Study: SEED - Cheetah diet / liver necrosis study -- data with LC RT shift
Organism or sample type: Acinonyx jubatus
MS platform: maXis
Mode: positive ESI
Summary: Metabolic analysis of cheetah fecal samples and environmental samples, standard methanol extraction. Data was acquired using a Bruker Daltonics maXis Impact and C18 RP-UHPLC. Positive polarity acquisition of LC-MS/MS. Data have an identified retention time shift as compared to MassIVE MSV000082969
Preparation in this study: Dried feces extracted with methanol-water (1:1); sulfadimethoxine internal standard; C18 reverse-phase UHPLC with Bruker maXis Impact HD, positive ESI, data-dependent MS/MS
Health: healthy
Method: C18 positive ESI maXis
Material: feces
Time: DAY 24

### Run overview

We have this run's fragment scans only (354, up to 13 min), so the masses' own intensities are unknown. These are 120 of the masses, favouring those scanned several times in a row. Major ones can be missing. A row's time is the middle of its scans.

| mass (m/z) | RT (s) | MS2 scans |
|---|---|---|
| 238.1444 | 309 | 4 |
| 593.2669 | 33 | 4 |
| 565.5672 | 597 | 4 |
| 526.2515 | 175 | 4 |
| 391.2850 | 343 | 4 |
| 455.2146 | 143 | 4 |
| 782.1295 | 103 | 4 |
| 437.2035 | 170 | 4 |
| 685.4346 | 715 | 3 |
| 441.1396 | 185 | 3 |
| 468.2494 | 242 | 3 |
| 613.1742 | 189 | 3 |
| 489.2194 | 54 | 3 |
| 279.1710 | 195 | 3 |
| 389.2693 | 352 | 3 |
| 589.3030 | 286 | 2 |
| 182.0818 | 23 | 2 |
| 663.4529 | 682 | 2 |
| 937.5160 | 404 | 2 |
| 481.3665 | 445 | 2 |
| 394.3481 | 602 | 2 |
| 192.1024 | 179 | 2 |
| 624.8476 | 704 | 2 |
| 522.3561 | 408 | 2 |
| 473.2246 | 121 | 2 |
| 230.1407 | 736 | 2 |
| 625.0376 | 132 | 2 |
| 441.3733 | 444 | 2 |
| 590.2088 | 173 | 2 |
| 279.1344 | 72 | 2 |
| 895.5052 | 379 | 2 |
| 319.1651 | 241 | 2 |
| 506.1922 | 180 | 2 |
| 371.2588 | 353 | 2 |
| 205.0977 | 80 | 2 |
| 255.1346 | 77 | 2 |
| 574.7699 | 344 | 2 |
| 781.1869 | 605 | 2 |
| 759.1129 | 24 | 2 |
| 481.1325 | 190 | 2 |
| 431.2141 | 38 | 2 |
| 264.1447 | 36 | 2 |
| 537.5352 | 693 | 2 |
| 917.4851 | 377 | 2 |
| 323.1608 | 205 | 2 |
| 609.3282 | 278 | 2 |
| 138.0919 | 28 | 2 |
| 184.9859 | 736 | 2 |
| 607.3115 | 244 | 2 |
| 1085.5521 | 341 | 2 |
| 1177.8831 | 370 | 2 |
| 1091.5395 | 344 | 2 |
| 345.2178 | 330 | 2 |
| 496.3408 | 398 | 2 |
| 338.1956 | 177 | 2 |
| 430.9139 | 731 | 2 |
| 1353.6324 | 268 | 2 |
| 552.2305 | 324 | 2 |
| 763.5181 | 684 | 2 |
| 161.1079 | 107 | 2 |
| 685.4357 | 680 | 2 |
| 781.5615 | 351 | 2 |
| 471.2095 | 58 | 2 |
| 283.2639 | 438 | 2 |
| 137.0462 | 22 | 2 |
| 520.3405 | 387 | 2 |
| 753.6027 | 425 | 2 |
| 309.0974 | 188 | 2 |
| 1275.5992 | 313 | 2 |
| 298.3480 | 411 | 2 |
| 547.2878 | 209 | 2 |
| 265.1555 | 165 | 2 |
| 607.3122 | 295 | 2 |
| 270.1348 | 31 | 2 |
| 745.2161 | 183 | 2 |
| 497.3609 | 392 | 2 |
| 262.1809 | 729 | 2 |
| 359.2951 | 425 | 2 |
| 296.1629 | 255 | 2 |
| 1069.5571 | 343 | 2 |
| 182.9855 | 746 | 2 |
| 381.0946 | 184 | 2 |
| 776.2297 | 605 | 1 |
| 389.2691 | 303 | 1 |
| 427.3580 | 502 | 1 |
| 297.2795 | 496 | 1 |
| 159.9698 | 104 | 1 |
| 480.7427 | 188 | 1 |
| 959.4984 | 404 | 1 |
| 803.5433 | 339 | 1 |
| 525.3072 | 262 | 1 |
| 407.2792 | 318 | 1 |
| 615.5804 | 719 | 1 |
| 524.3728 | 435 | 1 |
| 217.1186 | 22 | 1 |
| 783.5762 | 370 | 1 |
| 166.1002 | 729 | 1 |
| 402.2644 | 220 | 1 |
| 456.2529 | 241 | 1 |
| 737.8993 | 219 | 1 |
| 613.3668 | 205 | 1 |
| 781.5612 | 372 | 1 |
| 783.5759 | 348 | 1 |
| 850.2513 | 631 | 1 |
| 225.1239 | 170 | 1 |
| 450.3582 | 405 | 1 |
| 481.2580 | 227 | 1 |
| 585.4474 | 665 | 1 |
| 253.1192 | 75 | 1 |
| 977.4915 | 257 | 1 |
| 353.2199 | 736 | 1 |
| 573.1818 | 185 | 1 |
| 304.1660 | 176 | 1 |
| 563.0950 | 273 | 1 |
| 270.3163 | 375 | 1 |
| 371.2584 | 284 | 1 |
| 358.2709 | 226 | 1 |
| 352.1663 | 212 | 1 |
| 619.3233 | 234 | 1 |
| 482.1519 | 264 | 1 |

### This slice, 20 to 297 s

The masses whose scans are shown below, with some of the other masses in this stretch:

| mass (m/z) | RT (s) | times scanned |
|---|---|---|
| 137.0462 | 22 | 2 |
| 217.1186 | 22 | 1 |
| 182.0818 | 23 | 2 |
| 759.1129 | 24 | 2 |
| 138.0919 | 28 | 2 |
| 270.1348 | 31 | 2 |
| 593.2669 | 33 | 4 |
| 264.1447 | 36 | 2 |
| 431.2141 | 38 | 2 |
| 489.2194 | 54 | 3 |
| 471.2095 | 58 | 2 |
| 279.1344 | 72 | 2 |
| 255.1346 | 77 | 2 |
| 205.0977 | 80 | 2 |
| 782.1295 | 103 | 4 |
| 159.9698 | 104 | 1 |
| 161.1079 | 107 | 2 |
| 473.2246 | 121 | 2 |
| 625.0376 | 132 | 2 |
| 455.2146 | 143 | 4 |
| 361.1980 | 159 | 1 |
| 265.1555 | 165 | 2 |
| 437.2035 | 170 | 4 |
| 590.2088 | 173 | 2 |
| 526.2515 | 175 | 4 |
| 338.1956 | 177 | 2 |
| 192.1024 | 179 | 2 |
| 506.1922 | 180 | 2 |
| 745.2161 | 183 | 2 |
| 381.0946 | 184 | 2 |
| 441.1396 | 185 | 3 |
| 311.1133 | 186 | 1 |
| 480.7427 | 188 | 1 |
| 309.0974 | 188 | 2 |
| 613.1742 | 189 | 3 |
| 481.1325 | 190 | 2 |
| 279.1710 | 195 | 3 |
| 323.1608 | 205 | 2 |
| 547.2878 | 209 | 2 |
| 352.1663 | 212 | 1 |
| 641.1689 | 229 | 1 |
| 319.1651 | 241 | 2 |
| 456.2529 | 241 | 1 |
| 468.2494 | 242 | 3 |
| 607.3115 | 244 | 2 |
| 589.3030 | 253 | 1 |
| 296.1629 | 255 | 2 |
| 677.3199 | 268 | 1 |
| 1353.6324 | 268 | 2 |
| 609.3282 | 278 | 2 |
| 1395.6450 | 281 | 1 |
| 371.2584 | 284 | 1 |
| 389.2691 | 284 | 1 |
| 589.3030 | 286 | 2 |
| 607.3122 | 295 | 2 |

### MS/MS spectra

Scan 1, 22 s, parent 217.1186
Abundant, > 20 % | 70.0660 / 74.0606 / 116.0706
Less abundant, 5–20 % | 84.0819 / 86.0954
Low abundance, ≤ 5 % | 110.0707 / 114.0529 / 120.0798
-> [M+H]+ of H-thr-pro-oh (C9H16N2O4); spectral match. CC(O)C(N)C(=O)N1CCCC1C(=O)O No standard was run, so an isomer is possible. (Organic acids and derivatives / Carboxylic acids and derivatives).
Annotated peaks:
- m/z 70.0660 C4H8N+ pyrrolinium (proline/pyrrolidine immonium)
- m/z 74.0606 C3H8NO+
- m/z 84.0819 C5H10N+
- m/z 116.0706 C5H10NO2+ (*N1CCCC1C(=O)O)

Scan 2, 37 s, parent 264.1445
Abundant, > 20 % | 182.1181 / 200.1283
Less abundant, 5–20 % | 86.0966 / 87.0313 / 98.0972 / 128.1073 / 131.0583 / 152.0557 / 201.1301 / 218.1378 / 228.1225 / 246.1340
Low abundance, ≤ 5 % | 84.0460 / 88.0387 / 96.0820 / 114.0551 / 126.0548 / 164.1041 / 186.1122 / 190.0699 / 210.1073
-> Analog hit: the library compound | CC(C)(C)C(N)C(=O)OCC(=O)C(O)C(O)C(O)CO | [M+H]+ | delta -30.0106 | -CH2O. (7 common, 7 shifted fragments) So [M+H]+ of C11H21NO6. The link is tentative.
Annotated peaks:
- m/z 86.0966 C5H12N+
- m/z 98.0972 C6H12N+
- m/z 126.0548 C6H8NO2+
- m/z 128.1073 C7H14NO+
- m/z 182.1181 C10H16NO2+
- m/z 200.1283 C10H18NO3+ loss of CH2O2 + H2O
- m/z 246.1340 C11H20NO5+ loss of H2O

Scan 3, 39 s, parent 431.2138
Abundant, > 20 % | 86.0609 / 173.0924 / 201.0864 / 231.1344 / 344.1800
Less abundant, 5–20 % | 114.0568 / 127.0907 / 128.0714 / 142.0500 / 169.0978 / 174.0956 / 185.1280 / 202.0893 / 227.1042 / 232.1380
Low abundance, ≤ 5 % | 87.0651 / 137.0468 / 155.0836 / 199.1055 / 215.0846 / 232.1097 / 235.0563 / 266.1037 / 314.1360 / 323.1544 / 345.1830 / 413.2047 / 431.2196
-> C18H31N4O8+; most likely C18H30N4O8 as [M+H]+. No structure assigned. Estimated probability 0.98.
Structure candidates for C18H30N4O8 [M+H]+, most likely first:
- CC(C)C(NC(=O)C1CC(O)CN1C(=O)C1CC(O)CN1C(=O)C(N)CO)C(=O)O (in silico) 0.20
- other 0.80
Annotated peaks:
- m/z 86.0609 C4H8NO+
- m/z 128.0714 C6H10NO2+
- m/z 137.0468 C5H5N4O+
- m/z 142.0500 C6H8NO3+
- m/z 169.0978 C8H13N2O2+
- m/z 173.0924 C7H13N2O3+
- m/z 227.1042 C10H15N2O4+
- m/z 231.1344 C10H19N2O4+
- m/z 235.0563 C7H11N2O7+
- m/z 314.1360 C13H20N3O6+
- m/z 431.2196 precursor

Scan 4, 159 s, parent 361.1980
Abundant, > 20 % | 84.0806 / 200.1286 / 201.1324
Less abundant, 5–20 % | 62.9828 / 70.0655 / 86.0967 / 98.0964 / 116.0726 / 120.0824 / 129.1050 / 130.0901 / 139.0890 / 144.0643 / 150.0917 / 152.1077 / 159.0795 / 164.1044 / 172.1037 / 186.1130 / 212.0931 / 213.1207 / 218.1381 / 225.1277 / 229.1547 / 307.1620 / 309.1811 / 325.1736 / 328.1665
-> Ion formula C16H29N2O7+; adduct and structure open. Estimated probability 0.93.
Annotated peaks:
- m/z 70.0655 C4H8N+
- m/z 84.0806 C5H10N+
- m/z 86.0967 C5H12N+
- m/z 98.0964 C6H12N+
- m/z 150.0917 C9H12NO+
- m/z 152.1077 C9H14NO+
- m/z 186.1130 C9H16NO3+
- m/z 200.1286 C10H18NO3+
- m/z 212.0931 C10H14NO4+
- m/z 229.1547 C11H21N2O3+

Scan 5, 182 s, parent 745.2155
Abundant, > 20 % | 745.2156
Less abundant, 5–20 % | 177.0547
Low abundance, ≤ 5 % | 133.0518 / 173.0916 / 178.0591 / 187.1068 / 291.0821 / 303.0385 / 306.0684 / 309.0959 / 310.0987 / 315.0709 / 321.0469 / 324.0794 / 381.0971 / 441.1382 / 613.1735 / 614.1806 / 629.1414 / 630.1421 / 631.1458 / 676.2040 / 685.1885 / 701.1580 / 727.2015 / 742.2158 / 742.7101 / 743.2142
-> Formula C38H29FN8O8 ([M+H]+), rings plus double bonds: 28. No structure assigned.
Annotated peaks:
- m/z 177.0547 C10H9O3+
- m/z 315.0709 C6H12FN6O8+
- m/z 324.0794 C17H11FN3O3+
- m/z 441.1382 C25H18FN4O3+
- m/z 685.1885 C37H26FN6O7+ loss of CH4N2O
- m/z 701.1580 C35H22FN8O8+ loss of C3H8
- m/z 745.2156 precursor

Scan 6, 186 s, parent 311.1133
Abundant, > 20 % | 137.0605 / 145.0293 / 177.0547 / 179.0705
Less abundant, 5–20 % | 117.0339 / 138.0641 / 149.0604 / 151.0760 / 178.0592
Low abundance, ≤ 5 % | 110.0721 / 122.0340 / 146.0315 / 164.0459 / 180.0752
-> Ion formula C15H19O7+; adduct and structure open. Estimated probability 0.96.
Annotated peaks:
- m/z 117.0339 C8H5O+
- m/z 137.0605 C8H9O2+
- m/z 145.0293 C9H5O2+
- m/z 149.0604 C9H9O2+
- m/z 151.0760 C9H11O2+
- m/z 177.0547 C10H9O3+
- m/z 179.0705 C10H11O3+

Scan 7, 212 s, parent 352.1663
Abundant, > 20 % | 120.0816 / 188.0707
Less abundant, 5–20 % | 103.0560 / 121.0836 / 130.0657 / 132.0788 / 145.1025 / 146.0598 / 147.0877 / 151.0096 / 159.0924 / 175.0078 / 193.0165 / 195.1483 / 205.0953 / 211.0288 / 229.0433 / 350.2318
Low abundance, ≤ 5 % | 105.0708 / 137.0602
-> [M+H]+ of C20H21N3O3: H-phe-trp-oh, NC(Cc1ccccc1)C(=O)NC(Cc1c[nH]c2ccccc12)C(=O)O, or an isomer much like it. Estimated probability 0.95. Class: Carboxylic acids and derivatives.
Annotated peaks:
- m/z 105.0708 C8H9+
- m/z 120.0816 C8H10N+
- m/z 130.0657 C9H8N+
- m/z 137.0602 C8H9O2+
- m/z 145.1025 C11H13+
- m/z 146.0598 C9H8NO+
- m/z 159.0924 C10H11N2+
- m/z 188.0707 C11H10NO2+

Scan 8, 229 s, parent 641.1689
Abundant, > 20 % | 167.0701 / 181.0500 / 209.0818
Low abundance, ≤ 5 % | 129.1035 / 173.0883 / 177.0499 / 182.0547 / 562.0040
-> Ion formula probably C28H33O17+. Estimated probability 0.67.
Annotated peaks:
- m/z 167.0701 C9H11O3+
- m/z 181.0500 C9H9O4+
- m/z 209.0818 C11H13O4+

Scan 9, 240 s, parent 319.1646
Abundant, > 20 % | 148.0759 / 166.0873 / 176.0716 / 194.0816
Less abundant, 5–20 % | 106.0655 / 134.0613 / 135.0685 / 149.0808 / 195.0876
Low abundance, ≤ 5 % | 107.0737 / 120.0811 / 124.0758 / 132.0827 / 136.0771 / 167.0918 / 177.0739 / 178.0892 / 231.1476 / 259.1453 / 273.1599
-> C17H23N2O4+; most likely C17H22N2O4 as [M+H]+. No structure assigned. Estimated probability 0.88.
Annotated peaks:
- m/z 106.0655 C7H8N+
- m/z 134.0613 C8H8NO+
- m/z 148.0759 C9H10NO+
- m/z 166.0873 C9H12NO2+
- m/z 176.0716 C10H10NO2+
- m/z 194.0816 C10H12NO3+
- m/z 259.1453 C15H19N2O2+ loss of C2H4O2

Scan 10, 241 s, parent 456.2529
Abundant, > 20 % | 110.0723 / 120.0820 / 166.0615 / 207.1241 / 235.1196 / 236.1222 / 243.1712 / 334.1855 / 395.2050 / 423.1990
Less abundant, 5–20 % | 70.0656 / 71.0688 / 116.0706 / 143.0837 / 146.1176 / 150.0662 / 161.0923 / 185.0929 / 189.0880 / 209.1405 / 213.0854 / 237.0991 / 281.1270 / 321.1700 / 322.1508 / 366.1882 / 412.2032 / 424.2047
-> Small ions: 161.0923 C6H13N2O3+, 150.0662 C7H8N3O+, 116.0706 C5H10NO2+, 70.0656 C4H8N+. Possible markers: 70.0656 (proline immonium).

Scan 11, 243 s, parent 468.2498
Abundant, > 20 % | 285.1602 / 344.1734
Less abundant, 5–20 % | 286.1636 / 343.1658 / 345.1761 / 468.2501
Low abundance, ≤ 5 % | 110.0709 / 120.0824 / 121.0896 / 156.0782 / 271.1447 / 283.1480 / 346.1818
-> Ion formula probably C26H34N3O5+. May be an in-source fragment. Estimated probability 0.89.
Annotated peaks:
- m/z 285.1602 C17H21N2O2+
- m/z 343.1658 C19H23N2O4+
- m/z 344.1734 C19H24N2O4+•
- m/z 468.2501 precursor

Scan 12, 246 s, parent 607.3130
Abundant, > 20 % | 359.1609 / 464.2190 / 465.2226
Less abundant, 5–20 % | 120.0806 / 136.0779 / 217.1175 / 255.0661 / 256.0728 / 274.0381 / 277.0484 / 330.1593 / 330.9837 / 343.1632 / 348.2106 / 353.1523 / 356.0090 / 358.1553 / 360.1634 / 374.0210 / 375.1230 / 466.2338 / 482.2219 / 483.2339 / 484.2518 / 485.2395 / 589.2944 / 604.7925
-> C33H43N4O7+; most likely C33H42N4O7 as [M+H]+. No structure assigned. Estimated probability 0.88. Class: Tetrapyrroles and derivatives.
Annotated peaks:
- m/z 120.0806 C8H10N+
- m/z 255.0661 C15H11O4+
- m/z 256.0728 C13H10N3O3+
- m/z 343.1632 C14H23N4O6+
- m/z 358.1553 C22H20N3O2+
- m/z 359.1609 C19H23N2O5+
- m/z 375.1230 C23H19O5+
- m/z 464.2190 C26H30N3O5+
- m/z 466.2338 C26H32N3O5+
- m/z 482.2219 C30H30N2O4+•
- m/z 484.2518 C31H34NO4+
- m/z 485.2395 C25H33N4O6+

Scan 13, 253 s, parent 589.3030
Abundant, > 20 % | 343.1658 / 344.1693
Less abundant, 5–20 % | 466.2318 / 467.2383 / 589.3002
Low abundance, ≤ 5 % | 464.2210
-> [M+H]+ of C33H40N4O6; best candidate, uncertain: C=CC1=C(C)C(CC2=NC(=Cc3[nH]c(CC4NC(=O)C(C)=C4CC)c(C)c3CCC(=O)O)C(CCC(=O)O)=C2C)NC1=O. Estimated probability 0.55. Class: Tetrapyrroles and derivatives.
Structure candidates for C33H40N4O6 [M+H]+, most likely first:
- C=CC1=C(C)C(CC2=NC(=Cc3[nH]c(CC4NC(=O)C(C)=C4CC)c(C)c3CCC(=O)O)C(CCC(=O)O)=C2C)NC1=O 0.55
- other 0.45
Annotated peaks:
- m/z 343.1658 C19H23N2O4+
- m/z 589.3002 precursor

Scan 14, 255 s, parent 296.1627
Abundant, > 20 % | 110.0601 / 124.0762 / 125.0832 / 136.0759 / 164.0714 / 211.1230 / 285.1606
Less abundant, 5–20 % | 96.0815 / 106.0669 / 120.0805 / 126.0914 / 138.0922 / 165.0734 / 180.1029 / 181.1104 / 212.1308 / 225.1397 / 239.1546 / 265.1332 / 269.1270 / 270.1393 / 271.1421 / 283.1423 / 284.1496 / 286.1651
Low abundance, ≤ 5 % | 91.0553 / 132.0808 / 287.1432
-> Small ions: 138.0922 C8H12NO+, 136.0759 C8H10NO+, 124.0762 C7H10NO+, 110.0601 C6H8NO+, 96.0815 C6H10N+. Possible markers: 136.0759 (tyrosine immonium).

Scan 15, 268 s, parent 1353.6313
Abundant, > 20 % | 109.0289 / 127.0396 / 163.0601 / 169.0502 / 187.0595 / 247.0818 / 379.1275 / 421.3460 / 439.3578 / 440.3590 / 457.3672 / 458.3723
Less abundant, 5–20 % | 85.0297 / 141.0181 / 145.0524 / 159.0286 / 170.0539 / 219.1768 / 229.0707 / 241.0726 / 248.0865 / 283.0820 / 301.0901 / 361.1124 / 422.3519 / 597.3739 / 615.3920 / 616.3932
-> C63H101O31+; most likely C63H100O31 as [M+H]+. No structure assigned. Estimated probability 0.89. Class: Organooxygen compounds.
Structure candidates for C63H100O31 [M+H]+, most likely first:
- CC(=O)OCC1OC(OC2C(O)COC(OC3C(O)C(C)(C)CC4C5=CCC6C7(C)CCC(OC8OC(C(=O)O)C(O)C(O)C8OC8OC(CO)C(O)C(O)C8OC8OC(CO)C(O)C(O)C8O)C(C)(CO)C7CCC6(C)C5(C)CCC43C)C2O)C(O)C(O)C1OC(C)=O (in silico) 0.07
- CC(=O)OCC1OC(OC2C(O)COC(OC3C(O)C(C)(C)CC4C5=CCC6C7(C)CCC(OC8OC(C(=O)O)C(O)C(O)C8OC8OC(CO)C(O)C(O)C8OC8OC(CO)C(O)C(O)C8O)C(C)(CO)C7CCC6(C)C5(C)CCC43C)C2O)C(O)C(OC(C)=O)C1O (in silico) 0.05
- other 0.88
Annotated peaks:
- m/z 85.0297 C4H5O2+
- m/z 109.0289 C6H5O2+
- m/z 127.0396 C6H7O3+
- m/z 141.0181 C6H5O4+
- m/z 159.0286 C6H7O5+
- m/z 163.0601 C6H11O5+
- m/z 169.0502 C8H9O4+
- m/z 229.0707 C10H13O6+
- m/z 247.0818 C10H15O7+
- m/z 283.0820 C13H15O7+
- m/z 439.3578 C30H47O2+

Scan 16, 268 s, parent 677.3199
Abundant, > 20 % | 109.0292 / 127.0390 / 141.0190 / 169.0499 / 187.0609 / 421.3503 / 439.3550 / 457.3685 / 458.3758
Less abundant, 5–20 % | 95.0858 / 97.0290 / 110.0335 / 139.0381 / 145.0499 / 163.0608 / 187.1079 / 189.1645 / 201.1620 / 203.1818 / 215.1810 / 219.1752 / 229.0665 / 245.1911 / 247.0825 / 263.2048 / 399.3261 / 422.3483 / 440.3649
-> Small ions: 163.0608 C6H11O5+, 141.0190 C6H5O4+, 109.0292 C6H5O2+, 97.0290 C5H5O2+, 95.0858 C7H11+.

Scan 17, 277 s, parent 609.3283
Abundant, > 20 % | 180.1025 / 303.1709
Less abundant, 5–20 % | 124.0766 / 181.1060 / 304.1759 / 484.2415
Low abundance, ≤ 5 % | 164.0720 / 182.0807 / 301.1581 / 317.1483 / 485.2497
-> C33H45N4O7+; most likely C33H44N4O7 as [M+H]+. No structure assigned. Estimated probability 0.87. Class: Tetrapyrroles and derivatives.
Annotated peaks:
- m/z 124.0766 C7H10NO+
- m/z 180.1025 C10H14NO2+
- m/z 303.1709 C17H23N2O3+

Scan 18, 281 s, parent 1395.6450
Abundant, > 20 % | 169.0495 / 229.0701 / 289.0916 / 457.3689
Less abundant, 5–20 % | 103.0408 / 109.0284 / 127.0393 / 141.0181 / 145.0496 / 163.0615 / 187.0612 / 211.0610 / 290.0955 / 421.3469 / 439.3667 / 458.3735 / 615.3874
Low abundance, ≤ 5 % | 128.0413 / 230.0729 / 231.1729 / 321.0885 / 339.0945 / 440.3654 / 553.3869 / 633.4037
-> Ion formula probably C70H95N10O16S2+. This ion alone may not settle the call. Estimated probability 0.58.
Annotated peaks:
- m/z 109.0284 C6H5O2+
- m/z 127.0393 C6H7O3+
- m/z 141.0181 C6H5O4+
- m/z 145.0496 C6H9O4+
- m/z 169.0495 C8H9O4+
- m/z 440.3654 C28H46N3O+

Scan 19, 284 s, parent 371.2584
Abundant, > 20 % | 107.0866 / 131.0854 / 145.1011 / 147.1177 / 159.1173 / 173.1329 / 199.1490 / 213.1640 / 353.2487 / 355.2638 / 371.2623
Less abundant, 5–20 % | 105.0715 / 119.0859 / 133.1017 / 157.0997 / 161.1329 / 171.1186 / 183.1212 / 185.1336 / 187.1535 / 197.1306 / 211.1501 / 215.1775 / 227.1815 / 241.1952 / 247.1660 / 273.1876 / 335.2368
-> Ion formula C24H35O3+; adduct and structure open. Estimated probability 1.00. Class: Steroids and steroid derivatives.
Annotated peaks:
- m/z 107.0866 C8H11+
- m/z 119.0859 C9H11+
- m/z 131.0854 C10H11+
- m/z 133.1017 C10H13+
- m/z 145.1011 C11H13+
- m/z 147.1177 C11H15+
- m/z 159.1173 C12H15+
- m/z 161.1329 C12H17+
- m/z 173.1329 C13H17+
- m/z 185.1336 C14H17+
- m/z 199.1490 C15H19+
- m/z 213.1640 C16H21+
- m/z 241.1952 C18H25+
- m/z 335.2368 C24H31O+ loss of 2 H2O
- m/z 353.2487 C24H33O2+ loss of H2O
- m/z 371.2623 precursor

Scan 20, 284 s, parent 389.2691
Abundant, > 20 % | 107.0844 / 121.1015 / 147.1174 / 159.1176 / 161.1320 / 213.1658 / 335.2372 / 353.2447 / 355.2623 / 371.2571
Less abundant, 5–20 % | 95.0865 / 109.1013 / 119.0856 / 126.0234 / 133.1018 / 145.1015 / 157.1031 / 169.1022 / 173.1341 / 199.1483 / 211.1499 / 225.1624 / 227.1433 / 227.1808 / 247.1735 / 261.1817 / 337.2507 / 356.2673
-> Ion formula C24H37O4+; adduct and structure open.

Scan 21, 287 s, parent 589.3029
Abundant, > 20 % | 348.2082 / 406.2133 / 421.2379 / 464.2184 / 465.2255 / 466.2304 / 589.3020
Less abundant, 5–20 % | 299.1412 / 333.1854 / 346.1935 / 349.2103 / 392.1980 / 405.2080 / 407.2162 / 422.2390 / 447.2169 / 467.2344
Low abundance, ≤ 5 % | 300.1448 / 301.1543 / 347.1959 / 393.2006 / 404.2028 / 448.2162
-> C33H41N4O6+; most likely C33H40N4O6 as [M+H]+. No structure assigned. Estimated probability 0.87. Class: Tetrapyrroles and derivatives.
Structure candidates for C33H40N4O6 [M+H]+, most likely first:
- CC=C1C(=CC2=NC(=Cc3[nH]c(CC4NC(=O)C(CC)=C4C)c(C)c3CCC(=O)O)C(CCC(=O)O)=C2C)NC(=O)C1C (in silico) 0.13
- other 0.87
Annotated peaks:
- m/z 299.1412 C17H19N2O3+
- m/z 333.1854 C23H25O2+
- m/z 346.1935 C22H24N3O+
- m/z 348.2082 C22H26N3O+
- m/z 392.1980 C23H26N3O3+
- m/z 405.2080 C26H29O4+
- m/z 406.2133 C24H28N3O3+
- m/z 421.2379 C27H33O4+
- m/z 464.2184 C26H30N3O5+
- m/z 465.2255 C26H31N3O5+•
- m/z 589.3020 precursor

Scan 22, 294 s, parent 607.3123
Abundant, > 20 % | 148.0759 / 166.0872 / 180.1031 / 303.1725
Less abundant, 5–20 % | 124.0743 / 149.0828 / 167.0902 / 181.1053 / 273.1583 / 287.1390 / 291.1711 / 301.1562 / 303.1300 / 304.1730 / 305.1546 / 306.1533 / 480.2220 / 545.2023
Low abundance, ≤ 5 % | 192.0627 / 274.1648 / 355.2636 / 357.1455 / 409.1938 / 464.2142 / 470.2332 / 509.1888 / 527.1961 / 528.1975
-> Ion formula probably C33H43N4O7+. Estimated probability 0.88. Class: Tetrapyrroles and derivatives.
Annotated peaks:
- m/z 148.0759 C9H10NO+
- m/z 149.0828 C7H9N4+
- m/z 166.0872 C9H12NO2+
- m/z 180.1031 C10H14NO2+
- m/z 287.1390 C16H19N2O3+
- m/z 291.1711 C16H23N2O3+
- m/z 301.1562 C17H21N2O3+
- m/z 303.1300 C11H19N4O6+
- m/z 303.1725 C17H23N2O3+
- m/z 305.1546 C21H21O2+

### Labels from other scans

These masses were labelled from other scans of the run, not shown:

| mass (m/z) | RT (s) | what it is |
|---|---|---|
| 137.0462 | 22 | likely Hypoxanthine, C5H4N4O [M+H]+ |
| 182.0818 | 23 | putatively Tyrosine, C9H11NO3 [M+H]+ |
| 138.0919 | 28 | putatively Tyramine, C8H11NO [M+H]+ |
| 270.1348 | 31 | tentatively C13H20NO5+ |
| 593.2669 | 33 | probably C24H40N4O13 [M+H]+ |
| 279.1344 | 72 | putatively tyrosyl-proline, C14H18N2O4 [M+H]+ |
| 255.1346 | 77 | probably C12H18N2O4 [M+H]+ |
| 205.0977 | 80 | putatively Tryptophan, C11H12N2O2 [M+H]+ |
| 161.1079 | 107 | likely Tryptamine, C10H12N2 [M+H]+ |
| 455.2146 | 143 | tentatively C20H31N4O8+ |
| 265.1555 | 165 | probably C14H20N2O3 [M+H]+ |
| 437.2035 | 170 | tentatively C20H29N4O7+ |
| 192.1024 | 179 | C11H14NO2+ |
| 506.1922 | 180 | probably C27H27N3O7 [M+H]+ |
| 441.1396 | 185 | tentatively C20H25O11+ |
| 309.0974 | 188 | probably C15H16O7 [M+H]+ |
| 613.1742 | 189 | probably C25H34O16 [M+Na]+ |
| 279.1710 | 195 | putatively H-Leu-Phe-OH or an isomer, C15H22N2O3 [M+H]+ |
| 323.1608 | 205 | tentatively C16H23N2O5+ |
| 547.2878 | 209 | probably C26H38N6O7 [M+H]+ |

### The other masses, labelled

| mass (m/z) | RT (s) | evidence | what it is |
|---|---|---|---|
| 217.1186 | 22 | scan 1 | putatively H-thr-pro-oh, C9H16N2O4 [M+H]+ |
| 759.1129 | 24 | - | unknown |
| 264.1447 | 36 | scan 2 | probably C11H21NO6 [M+H]+ |
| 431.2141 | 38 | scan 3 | probably C18H30N4O8 [M+H]+ |
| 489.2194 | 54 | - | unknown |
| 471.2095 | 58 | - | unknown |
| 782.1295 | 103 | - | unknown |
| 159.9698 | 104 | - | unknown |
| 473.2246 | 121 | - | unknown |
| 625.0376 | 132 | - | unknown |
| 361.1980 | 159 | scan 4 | C16H29N2O7+ |
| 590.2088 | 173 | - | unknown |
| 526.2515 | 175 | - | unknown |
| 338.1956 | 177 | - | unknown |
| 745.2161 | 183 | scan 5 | probably C38H29FN8O8 [M+H]+ |
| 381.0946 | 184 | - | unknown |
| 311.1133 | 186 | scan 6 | C15H19O7+ |
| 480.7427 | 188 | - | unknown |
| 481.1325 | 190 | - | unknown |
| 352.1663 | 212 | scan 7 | H-phe-trp-oh or an isomer, C20H21N3O3 [M+H]+ |
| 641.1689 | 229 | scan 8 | tentatively C28H33O17+ |
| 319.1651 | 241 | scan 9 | probably C17H22N2O4 [M+H]+ |
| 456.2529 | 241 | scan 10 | unknown |
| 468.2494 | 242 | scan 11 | tentatively C26H34N3O5+ |
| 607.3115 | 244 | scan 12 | probably C33H42N4O7 [M+H]+ |
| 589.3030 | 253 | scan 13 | tentatively C=CC1=C(C)C(CC2=NC(=Cc3[nH]c(CC4NC(=O)C(C)=C4CC)c(C)c3CCC(=O)O)C(CCC(=O)O)=C2C)NC1=O, C33H40N4O6 [M+H]+ |
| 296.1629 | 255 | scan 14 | unknown |
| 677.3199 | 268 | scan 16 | unknown |
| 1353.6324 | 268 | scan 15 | probably C63H100O31 [M+H]+ |
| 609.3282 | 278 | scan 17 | probably C33H44N4O7 [M+H]+ |
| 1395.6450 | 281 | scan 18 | tentatively C70H95N10O16S2+ |
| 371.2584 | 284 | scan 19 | C24H35O3+ |
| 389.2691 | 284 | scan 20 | probably C24H37O4+ |
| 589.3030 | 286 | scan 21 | probably C33H40N4O6 [M+H]+ |
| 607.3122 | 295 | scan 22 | tentatively C33H43N4O7+ |